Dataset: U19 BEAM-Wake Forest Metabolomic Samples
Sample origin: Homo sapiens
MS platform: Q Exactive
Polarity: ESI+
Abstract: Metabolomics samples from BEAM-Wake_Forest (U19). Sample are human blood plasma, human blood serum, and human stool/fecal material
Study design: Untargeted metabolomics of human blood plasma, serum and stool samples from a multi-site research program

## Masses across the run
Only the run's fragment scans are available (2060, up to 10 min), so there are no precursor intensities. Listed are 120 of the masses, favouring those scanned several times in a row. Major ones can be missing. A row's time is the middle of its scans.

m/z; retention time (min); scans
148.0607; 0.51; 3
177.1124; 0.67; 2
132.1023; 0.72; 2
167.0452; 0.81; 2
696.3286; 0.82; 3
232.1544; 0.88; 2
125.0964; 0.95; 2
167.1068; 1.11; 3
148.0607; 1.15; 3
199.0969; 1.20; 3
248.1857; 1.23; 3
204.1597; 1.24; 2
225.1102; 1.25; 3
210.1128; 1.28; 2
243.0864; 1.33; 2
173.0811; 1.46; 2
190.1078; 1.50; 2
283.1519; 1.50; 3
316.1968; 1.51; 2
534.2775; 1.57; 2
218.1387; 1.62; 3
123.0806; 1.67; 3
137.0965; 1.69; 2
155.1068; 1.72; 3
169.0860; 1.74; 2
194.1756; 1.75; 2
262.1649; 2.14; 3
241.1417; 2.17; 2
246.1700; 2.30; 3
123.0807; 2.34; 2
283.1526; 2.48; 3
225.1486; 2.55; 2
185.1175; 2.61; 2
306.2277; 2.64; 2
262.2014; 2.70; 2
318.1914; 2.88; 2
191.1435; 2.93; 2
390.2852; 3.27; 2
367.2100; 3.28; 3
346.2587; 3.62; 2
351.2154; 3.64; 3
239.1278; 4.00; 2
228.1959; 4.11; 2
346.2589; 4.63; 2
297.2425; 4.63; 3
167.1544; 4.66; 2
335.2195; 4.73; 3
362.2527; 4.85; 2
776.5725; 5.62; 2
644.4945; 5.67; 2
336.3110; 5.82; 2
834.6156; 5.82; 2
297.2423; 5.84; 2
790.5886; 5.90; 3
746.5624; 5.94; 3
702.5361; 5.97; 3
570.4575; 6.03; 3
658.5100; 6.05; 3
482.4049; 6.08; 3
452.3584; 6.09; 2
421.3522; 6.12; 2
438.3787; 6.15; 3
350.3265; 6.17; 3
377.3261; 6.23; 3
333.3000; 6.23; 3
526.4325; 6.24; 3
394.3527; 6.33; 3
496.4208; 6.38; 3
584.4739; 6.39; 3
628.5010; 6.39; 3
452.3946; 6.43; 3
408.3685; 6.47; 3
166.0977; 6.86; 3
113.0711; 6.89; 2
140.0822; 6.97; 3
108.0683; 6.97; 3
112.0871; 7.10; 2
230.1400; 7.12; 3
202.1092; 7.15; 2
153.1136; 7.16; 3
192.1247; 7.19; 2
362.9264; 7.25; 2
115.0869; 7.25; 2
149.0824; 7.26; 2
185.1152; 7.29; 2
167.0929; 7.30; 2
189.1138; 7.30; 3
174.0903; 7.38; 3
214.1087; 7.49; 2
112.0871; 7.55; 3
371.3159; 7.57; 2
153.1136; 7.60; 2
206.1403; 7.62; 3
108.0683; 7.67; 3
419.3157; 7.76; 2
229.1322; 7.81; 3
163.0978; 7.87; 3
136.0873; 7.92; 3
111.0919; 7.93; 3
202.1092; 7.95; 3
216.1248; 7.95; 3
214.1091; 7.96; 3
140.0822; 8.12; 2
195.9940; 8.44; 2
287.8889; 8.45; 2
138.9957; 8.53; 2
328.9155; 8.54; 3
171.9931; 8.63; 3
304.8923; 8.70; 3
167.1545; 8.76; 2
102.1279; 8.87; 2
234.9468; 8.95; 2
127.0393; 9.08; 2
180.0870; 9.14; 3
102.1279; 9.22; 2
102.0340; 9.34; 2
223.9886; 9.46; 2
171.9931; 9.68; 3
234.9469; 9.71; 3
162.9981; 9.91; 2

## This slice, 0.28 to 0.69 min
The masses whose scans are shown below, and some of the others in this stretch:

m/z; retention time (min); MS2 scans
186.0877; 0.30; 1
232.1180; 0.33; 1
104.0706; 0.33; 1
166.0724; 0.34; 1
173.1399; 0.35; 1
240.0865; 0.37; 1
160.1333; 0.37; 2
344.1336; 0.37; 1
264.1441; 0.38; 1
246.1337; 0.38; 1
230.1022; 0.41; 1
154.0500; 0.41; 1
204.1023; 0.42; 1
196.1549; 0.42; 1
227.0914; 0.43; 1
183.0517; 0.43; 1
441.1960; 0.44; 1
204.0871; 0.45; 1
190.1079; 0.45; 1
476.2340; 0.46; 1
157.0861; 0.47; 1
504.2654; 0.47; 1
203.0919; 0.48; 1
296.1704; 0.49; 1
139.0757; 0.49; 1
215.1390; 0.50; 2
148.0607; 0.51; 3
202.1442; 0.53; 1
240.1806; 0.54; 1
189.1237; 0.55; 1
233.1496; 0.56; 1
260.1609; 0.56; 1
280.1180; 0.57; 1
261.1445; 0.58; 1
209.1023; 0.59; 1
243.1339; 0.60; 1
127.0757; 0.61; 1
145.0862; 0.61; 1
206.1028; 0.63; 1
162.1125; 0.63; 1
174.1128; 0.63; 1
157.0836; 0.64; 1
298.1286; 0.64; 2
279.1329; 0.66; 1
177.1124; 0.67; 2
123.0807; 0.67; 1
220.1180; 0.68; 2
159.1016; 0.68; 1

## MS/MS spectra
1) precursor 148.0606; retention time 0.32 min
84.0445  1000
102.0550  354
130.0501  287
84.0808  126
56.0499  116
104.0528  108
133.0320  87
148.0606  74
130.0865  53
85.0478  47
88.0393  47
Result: [M+H]+ of glutamic acid (C5H9NO4); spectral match. NC(CCC(=O)O)C(=O)O. Compound class: Organic acids and derivatives / Carboxylic acids and derivatives.
Annotated peaks: 148.0606 C5H10NO4+ precursor | 130.0501 C5H8NO3+ loss of H2O | 102.0550 C4H8NO2+ loss of CH2O2 | 84.0445 C4H6NO+ loss of CH2O2 + H2O | 56.0499 C3H6N+ loss of C2H4O4

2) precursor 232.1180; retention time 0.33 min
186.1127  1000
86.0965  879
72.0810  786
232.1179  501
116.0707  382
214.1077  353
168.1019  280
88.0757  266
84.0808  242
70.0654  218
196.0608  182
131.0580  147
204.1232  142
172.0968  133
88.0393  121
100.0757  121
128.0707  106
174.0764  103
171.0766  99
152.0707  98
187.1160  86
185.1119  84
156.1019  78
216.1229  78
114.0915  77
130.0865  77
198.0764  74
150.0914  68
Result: The ion is C10H18NO5+. Likely class: Carboxylic acids and derivatives.
Annotated peaks: 232.1179 C10H18NO5+ precursor | 214.1077 C10H16NO4+ loss of H2O | 204.1232 C9H18NO4+ loss of CO | 198.0764 C9H12NO4+ | 186.1127 C9H16NO3+ loss of CH2O2 | 174.0764 C7H12NO4+ loss of C3H6O | 172.0968 C8H14NO3+ loss of C2H4O2 | 168.1019 C9H14NO2+ loss of CH2O2 + H2O | 156.1019 C8H14NO2+ loss of C2H4O3 | 152.0707 C8H10NO2+ | 150.0914 C9H12NO+ | 130.0865 C6H12NO2+ loss of C4H6O3 | 128.0707 C6H10NO2+ loss of C4H8O3 | 116.0707 C5H10NO2+ loss of C5H8O3 | 114.0915 C6H12NO+ loss of C4H6O4 | 100.0757 C5H10NO+ loss of C5H8O4 | 88.0757 C4H10NO+ loss of C6H8O4 | 88.0393 C3H6NO2+ loss of C7H12O3 | 86.0965 C5H12N+ loss of C5H6O5 | 84.0808 C5H10N+ loss of C5H8O5 | 72.0810 C4H10N+ loss of C6H8O5 | 70.0654 C4H8N+ loss of C6H10O5

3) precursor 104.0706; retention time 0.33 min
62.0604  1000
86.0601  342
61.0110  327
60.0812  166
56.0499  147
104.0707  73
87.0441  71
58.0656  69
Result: [M+H]+ of C4H9NO2, probably N-(2-Hydroxyethyl)acetamide, CC(=O)NCCO.
Annotated peaks: 104.0707 C4H10NO2+ precursor | 87.0441 C4H7O2+ loss of NH3 | 86.0601 C4H8NO+ loss of H2O | 62.0604 C2H8NO+ loss of C2H2O | 60.0812 C3H10N+ loss of CO2 | 58.0656 C3H8N+ loss of CH2O2 | 56.0499 C3H6N+ loss of CH4O2
Chance of each structure for C4H9NO2 [M+H]+: N-(2-Hydroxyethyl)acetamide, CC(=O)NCCO, p=0.72 | 2-aminoethyl Acetate, CC(=O)OCCN, p=0.04 | not listed, p=0.24

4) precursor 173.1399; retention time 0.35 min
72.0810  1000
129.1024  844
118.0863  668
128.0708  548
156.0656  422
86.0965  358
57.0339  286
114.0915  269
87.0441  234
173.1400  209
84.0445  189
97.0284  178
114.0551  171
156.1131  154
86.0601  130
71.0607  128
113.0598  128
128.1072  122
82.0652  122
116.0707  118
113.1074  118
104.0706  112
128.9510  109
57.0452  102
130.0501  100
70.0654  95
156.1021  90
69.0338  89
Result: Best ion formula, uncertain: C7H17N4O+.
Annotated peaks: 173.1400 C7H17N4O+ precursor | 156.1131 C7H14N3O+ loss of NH3 | 129.1024 C6H13N2O+ loss of CH4N2 | 114.0915 C6H12NO+ loss of CH5N3 | 113.1074 C6H13N2+ loss of CH4N2O | 86.0965 C5H12N+ loss of C2H5N3O | 86.0601 C4H8NO+ loss of C3H9N3 | 84.0445 C4H6NO+ loss of C3H11N3 | 82.0652 C5H8N+ loss of C2H9N3O | 72.0810 C4H10N+ loss of C3H7N3O | 71.0607 C3H7N2+ loss of C4H10N2O | 70.0654 C4H8N+ loss of C3H9N3O | 69.0338 C4H5O+ loss of C3H12N4 | 57.0452 C2H5N2+ loss of C5H12N2O | 57.0339 C3H5O+ loss of C4H12N4
Chance of each structure for C7H16N4O [M+H]+: Acetylagmatine, CC(=O)NCCCCNC(=N)N, p=0.18 | not listed, p=0.82

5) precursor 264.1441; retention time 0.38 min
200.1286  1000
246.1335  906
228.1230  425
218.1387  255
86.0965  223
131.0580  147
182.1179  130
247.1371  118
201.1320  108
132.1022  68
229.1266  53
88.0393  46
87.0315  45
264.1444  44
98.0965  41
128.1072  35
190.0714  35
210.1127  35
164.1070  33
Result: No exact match. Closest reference: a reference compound, CC(C)CC(NC(C=O)C(O)C(O)C(O)CO)C(=O)O ([M+H]+ 294.1547), shifted by -30.0106 (-CH2O). Likely C11H21NO6, observed as [M+H]+. The formula is firmer than the structure.
Annotated peaks: 264.1444 C11H22NO6+ precursor | 246.1335 C11H20NO5+ loss of H2O | 228.1230 C11H18NO4+ loss of 2 H2O | 218.1387 C10H20NO4+ loss of CH2O2 | 210.1127 C11H16NO3+ loss of 3 H2O | 200.1286 C10H18NO3+ loss of CH2O2 + H2O | 190.0714 C7H12NO5+ loss of C4H10O | 182.1179 C10H16NO2+ | 164.1070 C10H14NO+ | 132.1022 C6H14NO2+ loss of C5H8O4 | 128.1072 C7H14NO+ loss of C4H8O5 | 98.0965 C6H12N+ loss of C5H10O6 | 88.0393 C3H6NO2+ loss of C8H16O4 | 86.0965 C5H12N+ loss of C6H10O6

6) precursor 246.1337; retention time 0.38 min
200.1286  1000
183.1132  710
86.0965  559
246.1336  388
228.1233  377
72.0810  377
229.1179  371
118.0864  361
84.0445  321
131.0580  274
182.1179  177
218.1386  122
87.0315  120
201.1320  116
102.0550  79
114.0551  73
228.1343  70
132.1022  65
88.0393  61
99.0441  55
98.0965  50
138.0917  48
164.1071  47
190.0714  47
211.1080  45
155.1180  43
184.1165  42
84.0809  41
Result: Comes out with scan 5, and the two masses fit one molecule, C11H21NO6, as [M+H]+ there and [M+H-H2O]+ here. That would make the ion C11H20NO5+.
Annotated peaks: 246.1336 C11H20NO5+ precursor | 228.1233 C11H18NO4+ loss of H2O | 218.1386 C10H20NO4+ loss of CO | 200.1286 C10H18NO3+ loss of CH2O2 | 190.0714 C7H12NO5+ loss of C4H8 | 182.1179 C10H16NO2+ loss of CH2O2 + H2O | 164.1071 C10H14NO+ | 138.0917 C8H12NO+ loss of C3H8O4 | 132.1022 C6H14NO2+ loss of C5H6O3 | 118.0864 C5H12NO2+ loss of C6H8O3 | 114.0551 C5H8NO2+ loss of C6H12O3 | 102.0550 C4H8NO2+ loss of C7H12O3 | 99.0441 C5H7O2+ loss of C6H13NO3 | 98.0965 C6H12N+ loss of C5H8O5 | 88.0393 C3H6NO2+ loss of C8H14O3 | 86.0965 C5H12N+ loss of C6H8O5 | 84.0809 C5H10N+ loss of C6H10O5 | 84.0445 C4H6NO+ loss of C7H14O4 | 72.0810 C4H10N+ loss of C7H10O5

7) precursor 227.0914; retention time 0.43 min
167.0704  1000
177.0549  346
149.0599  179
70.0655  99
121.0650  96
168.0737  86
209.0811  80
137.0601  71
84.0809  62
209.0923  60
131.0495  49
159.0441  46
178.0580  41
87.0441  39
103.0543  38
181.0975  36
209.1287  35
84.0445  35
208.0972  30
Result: C11H15O5+; most likely C11H14O5 as [M+H]+. No structure assigned.
Annotated peaks: 209.0811 C11H13O4+ loss of H2O | 177.0549 C10H9O3+ | 167.0704 C9H11O3+ loss of C2H4O2 | 159.0441 C10H7O2+ | 149.0599 C9H9O2+ loss of C2H6O3 | 137.0601 C8H9O2+ loss of C3H6O3 | 131.0495 C9H7O+ | 121.0650 C8H9O+ loss of C3H6O4

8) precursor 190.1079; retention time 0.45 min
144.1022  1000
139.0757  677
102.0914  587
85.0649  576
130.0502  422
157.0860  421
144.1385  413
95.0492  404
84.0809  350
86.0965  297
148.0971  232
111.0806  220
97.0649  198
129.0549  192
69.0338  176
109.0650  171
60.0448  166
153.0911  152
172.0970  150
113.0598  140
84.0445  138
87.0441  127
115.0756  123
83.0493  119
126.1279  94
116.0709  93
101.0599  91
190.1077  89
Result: The ion is C8H16NO4+. Likely class: Carboxylic acids and derivatives.
Annotated peaks: 190.1077 C8H16NO4+ precursor | 172.0970 C8H14NO3+ loss of H2O | 148.0971 C6H14NO3+ loss of C2H2O | 144.1022 C7H14NO2+ loss of CH2O2 | 130.0502 C5H8NO3+ loss of C3H8O | 129.0549 C6H9O3+ loss of C2H7NO | 116.0709 C5H10NO2+ loss of C3H6O2 | 115.0756 C6H11O2+ loss of C2H5NO2 | 113.0598 C6H9O2+ loss of C2H7NO2 | 111.0806 C7H11O+ loss of CH5NO3 | 109.0650 C7H9O+ | 102.0914 C5H12NO+ loss of C3H4O3 | 101.0599 C5H9O2+ loss of C3H7NO2 | 97.0649 C6H9O+ loss of C2H7NO3 | 95.0492 C6H7O+ | 87.0441 C4H7O2+ loss of C4H9NO2 | 86.0965 C5H12N+ loss of C3H4O4 | 85.0649 C5H9O+ loss of C3H7NO3 | 84.0809 C5H10N+ loss of C3H6O4 | 84.0445 C4H6NO+ loss of C4H10O3 | 83.0493 C5H7O+ loss of C3H9NO3 | 69.0338 C4H5O+ loss of C4H11NO3 | 60.0448 C2H6NO+ loss of C6H10O3

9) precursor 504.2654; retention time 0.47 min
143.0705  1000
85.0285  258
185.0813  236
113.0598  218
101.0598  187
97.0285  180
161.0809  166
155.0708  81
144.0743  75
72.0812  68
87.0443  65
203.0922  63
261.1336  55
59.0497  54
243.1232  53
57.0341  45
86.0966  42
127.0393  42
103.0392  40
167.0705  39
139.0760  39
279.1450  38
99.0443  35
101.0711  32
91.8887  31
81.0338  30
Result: C20H42NO13+; most likely C20H38O13 as [M+NH4]+. No structure assigned.
Annotated peaks: 261.1336 C12H21O6+ | 243.1232 C12H19O5+ | 203.0922 C9H15O5+ | 185.0813 C9H13O4+ | 161.0809 C7H13O4+ | 155.0708 C8H11O3+ | 143.0705 C7H11O3+ | 127.0393 C6H7O3+ | 113.0598 C6H9O2+ | 103.0392 C4H7O3+ | 101.0598 C5H9O2+ | 97.0285 C5H5O2+ | 87.0443 C4H7O2+ | 85.0285 C4H5O2+ | 59.0497 C3H7O+ | 57.0341 C3H5O+

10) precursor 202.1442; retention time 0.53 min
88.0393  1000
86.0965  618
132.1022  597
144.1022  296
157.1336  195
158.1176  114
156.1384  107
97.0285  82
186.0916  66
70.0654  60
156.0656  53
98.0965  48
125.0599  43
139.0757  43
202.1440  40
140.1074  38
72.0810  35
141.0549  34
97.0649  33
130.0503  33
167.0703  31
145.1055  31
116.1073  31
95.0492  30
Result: C10H20NO3+; most likely C10H19NO3 as [M+H]+. No structure assigned. Likely class: Carboxylic acids and derivatives.
Annotated peaks: 202.1440 C10H20NO3+ precursor | 158.1176 C8H16NO2+ loss of C2H4O | 156.1384 C9H18NO+ loss of CH2O2 | 144.1022 C7H14NO2+ loss of C3H6O | 139.0757 C8H11O2+ | 132.1022 C6H14NO2+ loss of C4H6O | 125.0599 C7H9O2+ | 98.0965 C6H12N+ loss of C4H8O3 | 97.0285 C5H5O2+ | 88.0393 C3H6NO2+ loss of C7H14O | 86.0965 C5H12N+ loss of C5H8O3 | 70.0654 C4H8N+ loss of C6H12O3
Chance of each structure for C10H19NO3 [M+H]+: CC(=O)CCNC(CC(C)C)C(=O)O (in silico), p=0.18 | not listed, p=0.82

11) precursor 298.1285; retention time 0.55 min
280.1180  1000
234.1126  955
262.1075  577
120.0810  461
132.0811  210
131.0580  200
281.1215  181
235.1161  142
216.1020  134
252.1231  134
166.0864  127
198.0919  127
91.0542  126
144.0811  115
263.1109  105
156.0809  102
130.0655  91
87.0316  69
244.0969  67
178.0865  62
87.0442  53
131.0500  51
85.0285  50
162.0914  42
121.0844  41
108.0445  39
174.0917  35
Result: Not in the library, but it fragments like a known compound (O=CC(NC(Cc1ccccc1)C(=O)O)C(O)C(O)C(O)CO) offset by -30.0106 = -CH2O. So [M+H]+ of C14H19NO6. Treat the relationship as a lead only.
Annotated peaks: 280.1180 C14H18NO5+ loss of H2O | 262.1075 C14H16NO4+ loss of 2 H2O | 252.1231 C13H18NO4+ loss of CH2O2 | 244.0969 C14H14NO3+ loss of 3 H2O | 234.1126 C13H16NO3+ loss of CH2O2 + H2O | 216.1020 C13H14NO2+ | 198.0919 C13H12NO+ | 178.0865 C10H12NO2+ loss of C4H8O4 | 174.0917 C11H12NO+ loss of C3H8O5 | 166.0864 C9H12NO2+ loss of C5H8O4 | 162.0914 C10H12NO+ loss of C4H8O5 | 156.0809 C11H10N+ | 144.0811 C10H10N+ loss of C4H10O6 | 132.0811 C9H10N+ loss of C5H10O6 | 131.0500 C9H7O+ loss of C5H13NO5 | 130.0655 C9H8N+ loss of C5H12O6 | 120.0810 C8H10N+ loss of C6H10O6 | 91.0542 C7H7+ | 87.0442 C4H7O2+ | 85.0285 C4H5O2+

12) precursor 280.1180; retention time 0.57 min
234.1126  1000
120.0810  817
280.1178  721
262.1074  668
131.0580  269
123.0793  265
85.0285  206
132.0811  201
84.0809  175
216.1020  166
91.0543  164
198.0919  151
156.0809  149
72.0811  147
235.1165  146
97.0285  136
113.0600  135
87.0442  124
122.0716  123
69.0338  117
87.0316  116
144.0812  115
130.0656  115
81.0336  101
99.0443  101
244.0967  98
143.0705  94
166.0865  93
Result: Elutes with scan 11, and the two masses fit one molecule, C14H19NO6, as [M+H]+ there and [M+H-H2O]+ here. The ion is then C14H18NO5+.
Annotated peaks: 280.1178 C14H18NO5+ precursor | 262.1074 C14H16NO4+ loss of H2O | 244.0967 C14H14NO3+ loss of 2 H2O | 234.1126 C13H16NO3+ loss of CH2O2 | 216.1020 C13H14NO2+ loss of CH2O2 + H2O | 198.0919 C13H12NO+ | 166.0865 C9H12NO2+ loss of C5H6O3 | 156.0809 C11H10N+ loss of C3H8O5 | 144.0812 C10H10N+ loss of C4H8O5 | 143.0705 C7H11O3+ loss of C7H7NO2 | 132.0811 C9H10N+ loss of C5H8O5 | 130.0656 C9H8N+ loss of C5H10O5 | 120.0810 C8H10N+ loss of C6H8O5 | 113.0600 C6H9O2+ loss of C8H9NO3 | 99.0443 C5H7O2+ loss of C9H11NO3 | 97.0285 C5H5O2+ loss of C9H13NO3 | 91.0543 C7H7+ loss of C7H11NO5 | 87.0442 C4H7O2+ loss of C10H11NO3 | 85.0285 C4H5O2+ loss of C10H13NO3 | 84.0809 C5H10N+ loss of C9H8O5 | 81.0336 C5H5O+ loss of C9H13NO4 | 72.0811 C4H10N+ | 69.0338 C4H5O+

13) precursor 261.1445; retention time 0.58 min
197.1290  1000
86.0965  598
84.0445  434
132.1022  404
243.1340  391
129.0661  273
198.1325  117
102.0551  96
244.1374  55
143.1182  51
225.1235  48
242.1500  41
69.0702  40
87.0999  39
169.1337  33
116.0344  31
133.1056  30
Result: C11H21N2O5+; most likely C11H20N2O5 as [M+H]+. No structure assigned. Likely class: Carboxylic acids and derivatives.
Annotated peaks: 243.1340 C11H19N2O4+ loss of H2O | 225.1235 C11H17N2O3+ loss of 2 H2O | 197.1290 C10H17N2O2+ loss of CH2O2 + H2O | 143.1182 C7H15N2O+ loss of C4H6O4 | 132.1022 C6H14NO2+ loss of C5H7NO3 | 129.0661 C5H9N2O2+ loss of C6H12O3 | 102.0551 C4H8NO2+ loss of C7H13NO3 | 86.0965 C5H12N+ loss of C6H9NO5 | 84.0445 C4H6NO+ loss of C7H15NO4
Chance of each structure for C11H20N2O5 [M+H]+: glutamylisoleucine, CCC(C)C(NC(=O)C(N)CCC(=O)O)C(=O)O, p=0.43 | Glu-Leu, CC(C)CC(NC(=O)C(N)CCC(=O)O)C(=O)O, p=0.03 | gamma-Glu-Ile, CCC(C)C(NC(=O)CCC(N)C(=O)O)C(=O)O, p=0.03 | not listed, p=0.51

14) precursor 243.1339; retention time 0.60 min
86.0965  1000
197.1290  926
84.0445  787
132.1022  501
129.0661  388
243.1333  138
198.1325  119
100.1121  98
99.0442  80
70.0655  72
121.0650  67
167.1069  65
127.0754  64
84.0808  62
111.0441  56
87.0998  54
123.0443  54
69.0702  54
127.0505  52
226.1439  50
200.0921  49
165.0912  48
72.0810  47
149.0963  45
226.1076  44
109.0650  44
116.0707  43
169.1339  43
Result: Appears at about the same time as scan 13, and together they fit one molecule, C11H20N2O5, as [M+H]+ there and [M+H-H2O]+ here. The ion is then C11H19N2O4+.
Annotated peaks: 243.1333 C11H19N2O4+ precursor | 197.1290 C10H17N2O2+ loss of CH2O2 | 169.1339 C9H17N2O+ loss of C2H2O3 | 132.1022 C6H14NO2+ loss of C5H5NO2 | 129.0661 C5H9N2O2+ loss of C6H10O2 | 116.0707 C5H10NO2+ loss of C6H9NO2 | 100.1121 C6H14N+ loss of C5H5NO4 | 86.0965 C5H12N+ loss of C6H7NO4 | 84.0808 C5H10N+ loss of C6H9NO4 | 84.0445 C4H6NO+ loss of C7H13NO3 | 72.0810 C4H10N+ loss of C7H9NO4 | 70.0655 C4H8N+ loss of C7H11NO4 | 69.0702 C5H9+ loss of C6H10N2O4

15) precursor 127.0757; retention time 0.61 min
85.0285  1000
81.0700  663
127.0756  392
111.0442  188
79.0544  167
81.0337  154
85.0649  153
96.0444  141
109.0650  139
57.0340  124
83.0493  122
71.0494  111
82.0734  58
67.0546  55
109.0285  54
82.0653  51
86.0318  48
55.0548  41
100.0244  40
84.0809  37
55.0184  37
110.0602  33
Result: The ion is C7H11O2+.
Annotated peaks: 127.0756 C7H11O2+ precursor | 111.0442 C6H7O2+ loss of CH4 | 109.0650 C7H9O+ loss of H2O | 85.0649 C5H9O+ loss of C2H2O | 85.0285 C4H5O2+ loss of C3H6 | 83.0493 C5H7O+ loss of C2H4O | 81.0700 C6H9+ loss of CH2O2 | 81.0337 C5H5O+ loss of C2H6O | 79.0544 C6H7+ loss of CH4O2 | 71.0494 C4H7O+ loss of C3H4O | 67.0546 C5H7+ loss of C2H4O2 | 57.0340 C3H5O+ loss of C4H6O | 55.0548 C4H7+ loss of C3H4O2

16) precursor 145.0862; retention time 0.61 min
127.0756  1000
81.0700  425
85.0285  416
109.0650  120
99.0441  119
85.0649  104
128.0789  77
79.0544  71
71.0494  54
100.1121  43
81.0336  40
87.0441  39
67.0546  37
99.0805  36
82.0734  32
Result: C7H13O3+; most likely C7H12O3 as [M+H]+. No structure assigned.
Annotated peaks: 127.0756 C7H11O2+ loss of H2O | 109.0650 C7H9O+ loss of 2 H2O | 99.0441 C5H7O2+ loss of C2H6O | 85.0649 C5H9O+ loss of C2H4O2 | 85.0285 C4H5O2+ loss of C3H8O | 81.0700 C6H9+ loss of CH2O2 + H2O | 81.0336 C5H5O+ | 79.0544 C6H7+ | 71.0494 C4H7O+ loss of C3H6O2
Chance of each structure for C7H12O3 [M+H]+: 3-(oxolan-2-yl)propanoic acid, O=C(O)CCC1CCCO1, p=0.06 | 5-(2-hydroxypropyl)oxolan-2-one, CC(O)CC1CCC(=O)O1, p=0.04 | not listed, p=0.90

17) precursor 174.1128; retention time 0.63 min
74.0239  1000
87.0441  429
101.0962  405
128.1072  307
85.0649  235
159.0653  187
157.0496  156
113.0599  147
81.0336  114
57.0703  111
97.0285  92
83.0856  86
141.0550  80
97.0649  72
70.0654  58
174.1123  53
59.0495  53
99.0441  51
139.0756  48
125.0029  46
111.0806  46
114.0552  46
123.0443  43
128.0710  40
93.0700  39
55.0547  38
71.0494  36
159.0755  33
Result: C8H16NO3+; most likely C8H15NO3 as [M+H]+. No structure assigned. Likely class: Carboxylic acids and derivatives.
Annotated peaks: 174.1123 C8H16NO3+ precursor | 139.0756 C8H11O2+ loss of H2O + NH3 | 128.1072 C7H14NO+ loss of CH2O2 | 128.0710 C6H10NO2+ loss of C2H6O | 114.0552 C5H8NO2+ loss of C3H8O | 113.0599 C6H9O2+ loss of C2H7NO | 111.0806 C7H11O+ loss of CH5NO2 | 101.0962 C6H13O+ loss of C2H3NO2 | 99.0441 C5H7O2+ loss of C3H9NO | 97.0649 C6H9O+ loss of C2H7NO2 | 97.0285 C5H5O2+ | 87.0441 C4H7O2+ loss of C4H9NO | 85.0649 C5H9O+ loss of C3H7NO2 | 83.0856 C6H11+ loss of C2H5NO3 | 81.0336 C5H5O+ | 74.0239 C2H4NO2+ loss of C6H12O | 70.0654 C4H8N+ loss of C4H8O3 | 59.0495 C3H7O+ loss of C5H9NO2 | 57.0703 C4H9+ loss of C4H7NO3
Chance of each structure for C8H15NO3 [M+H]+: 2-amino-4-oxooctanoic acid, CCCCC(=O)CC(N)C(=O)O, p=0.13 | CC(C)CC(=O)CC(N)C(=O)O (in silico), p=0.05 | not listed, p=0.82

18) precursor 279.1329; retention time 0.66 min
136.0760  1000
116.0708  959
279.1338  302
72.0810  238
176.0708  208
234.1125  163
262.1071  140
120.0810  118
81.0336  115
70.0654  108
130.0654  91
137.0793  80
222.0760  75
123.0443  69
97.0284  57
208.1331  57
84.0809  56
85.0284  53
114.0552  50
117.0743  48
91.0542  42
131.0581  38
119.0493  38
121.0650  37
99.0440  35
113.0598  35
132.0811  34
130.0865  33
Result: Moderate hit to tyrosyl-proline, NC(Cc1ccc(O)cc1)C(=O)N1CCCC1C(=O)O; C14H18N2O4 as [M+H]+. The formula is firmer than the structure. Belongs to Carboxylic acids and derivatives.
Annotated peaks: 279.1338 C14H19N2O4+ precursor | 262.1071 C14H16NO4+ loss of NH3 | 234.1125 C13H16NO3+ loss of CH3NO | 176.0708 C10H10NO2+ loss of C4H9NO2 | 136.0760 C8H10NO+ loss of C6H9NO3 | 132.0811 C9H10N+ loss of C5H9NO4 | 130.0654 C9H8N+ loss of C5H11NO4 | 121.0650 C8H9O+ loss of C6H10N2O3 | 120.0810 C8H10N+ loss of C6H9NO4 | 119.0493 C8H7O+ loss of C6H12N2O3 | 116.0708 C5H10NO2+ loss of C9H9NO2 | 114.0552 C5H8NO2+ loss of C9H11NO2 | 91.0542 C7H7+ loss of C7H12N2O4 | 85.0284 C4H5O2+ loss of C10H14N2O2 | 84.0809 C5H10N+ loss of C9H9NO4 | 72.0810 C4H10N+ | 70.0654 C4H8N+

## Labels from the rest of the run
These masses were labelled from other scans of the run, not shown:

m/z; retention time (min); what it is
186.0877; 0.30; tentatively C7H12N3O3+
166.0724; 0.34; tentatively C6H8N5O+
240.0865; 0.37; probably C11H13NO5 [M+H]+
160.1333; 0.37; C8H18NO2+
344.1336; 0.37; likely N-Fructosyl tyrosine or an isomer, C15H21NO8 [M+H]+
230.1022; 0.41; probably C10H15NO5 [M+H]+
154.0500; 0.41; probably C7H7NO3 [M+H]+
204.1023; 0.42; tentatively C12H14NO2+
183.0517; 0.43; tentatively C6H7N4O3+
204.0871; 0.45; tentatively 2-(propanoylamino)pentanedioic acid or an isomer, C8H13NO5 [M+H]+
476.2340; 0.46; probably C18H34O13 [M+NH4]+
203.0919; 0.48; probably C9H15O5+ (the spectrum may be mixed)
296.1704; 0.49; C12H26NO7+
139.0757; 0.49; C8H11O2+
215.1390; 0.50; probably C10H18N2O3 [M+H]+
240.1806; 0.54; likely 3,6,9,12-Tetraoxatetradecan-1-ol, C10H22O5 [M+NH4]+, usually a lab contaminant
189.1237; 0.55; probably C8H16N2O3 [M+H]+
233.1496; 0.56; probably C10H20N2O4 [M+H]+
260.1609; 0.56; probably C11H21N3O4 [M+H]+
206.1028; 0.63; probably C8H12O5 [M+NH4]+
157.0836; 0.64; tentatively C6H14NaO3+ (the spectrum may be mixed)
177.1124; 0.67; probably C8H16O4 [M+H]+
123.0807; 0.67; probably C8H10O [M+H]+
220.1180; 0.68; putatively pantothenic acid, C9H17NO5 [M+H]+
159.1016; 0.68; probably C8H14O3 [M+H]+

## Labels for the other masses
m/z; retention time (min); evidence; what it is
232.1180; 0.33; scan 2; C10H18NO5+
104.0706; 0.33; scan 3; likely N-(2-Hydroxyethyl)acetamide, C4H9NO2 [M+H]+
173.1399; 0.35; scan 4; tentatively C7H17N4O+
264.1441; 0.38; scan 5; probably C11H21NO6 [M+H]+
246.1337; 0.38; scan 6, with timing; probably [M+H-H2O]+ of the molecule that gives 264.1441 (C11H21NO6)
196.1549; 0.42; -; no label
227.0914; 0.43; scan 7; probably C11H14O5 [M+H]+
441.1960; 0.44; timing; probably [M+H-H2O]+ of the molecule that gives 476.2340 (C18H34O13)
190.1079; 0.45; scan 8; C8H16NO4+
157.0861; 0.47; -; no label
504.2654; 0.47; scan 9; probably C20H38O13 [M+NH4]+
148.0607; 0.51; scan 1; putatively glutamic acid, C5H9NO4 [M+H]+
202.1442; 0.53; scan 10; probably C10H19NO3 [M+H]+
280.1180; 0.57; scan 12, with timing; probably [M+H-H2O]+ of the molecule that gives 298.1286 (C14H19NO6)
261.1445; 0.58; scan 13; probably C11H20N2O5 [M+H]+
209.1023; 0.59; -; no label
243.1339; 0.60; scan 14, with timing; probably [M+H-H2O]+ of the molecule that gives 261.1445 (C11H20N2O5)
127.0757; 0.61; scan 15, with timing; probably [M+H-H2O]+ of the molecule that gives 145.0862 (C7H12O3)
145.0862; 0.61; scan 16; probably C7H12O3 [M+H]+
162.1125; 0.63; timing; probably [M+NH4]+ of the molecule that gives 145.0862 (C7H12O3)
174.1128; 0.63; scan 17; probably C8H15NO3 [M+H]+
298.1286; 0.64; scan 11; probably C14H19NO6 [M+H]+
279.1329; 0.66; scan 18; tentatively tyrosyl-proline or an isomer, C14H18N2O4 [M+H]+

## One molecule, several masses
- At 0.38 min, 2 masses probably come from one molecule, C11H21NO6: 264.1441 [M+H]+ and 246.1337 [M+H-H2O]+.
- At 0.46 min, 2 masses probably come from one molecule, C18H34O13: 476.2340 [M+NH4]+ and 441.1960 [M+H-H2O]+.
- At 0.58 min, 2 masses probably come from one molecule, C11H20N2O5: 261.1445 [M+H]+ and 243.1339 [M+H-H2O]+.
- At 0.61 min, 3 masses probably come from one molecule, C7H12O3: 145.0862 [M+H]+, 162.1125 [M+NH4]+ and 127.0757 [M+H-H2O]+.
- At 0.64 min, 2 masses probably come from one molecule, C14H19NO6: 298.1286 [M+H]+ and 280.1180 [M+H-H2O]+.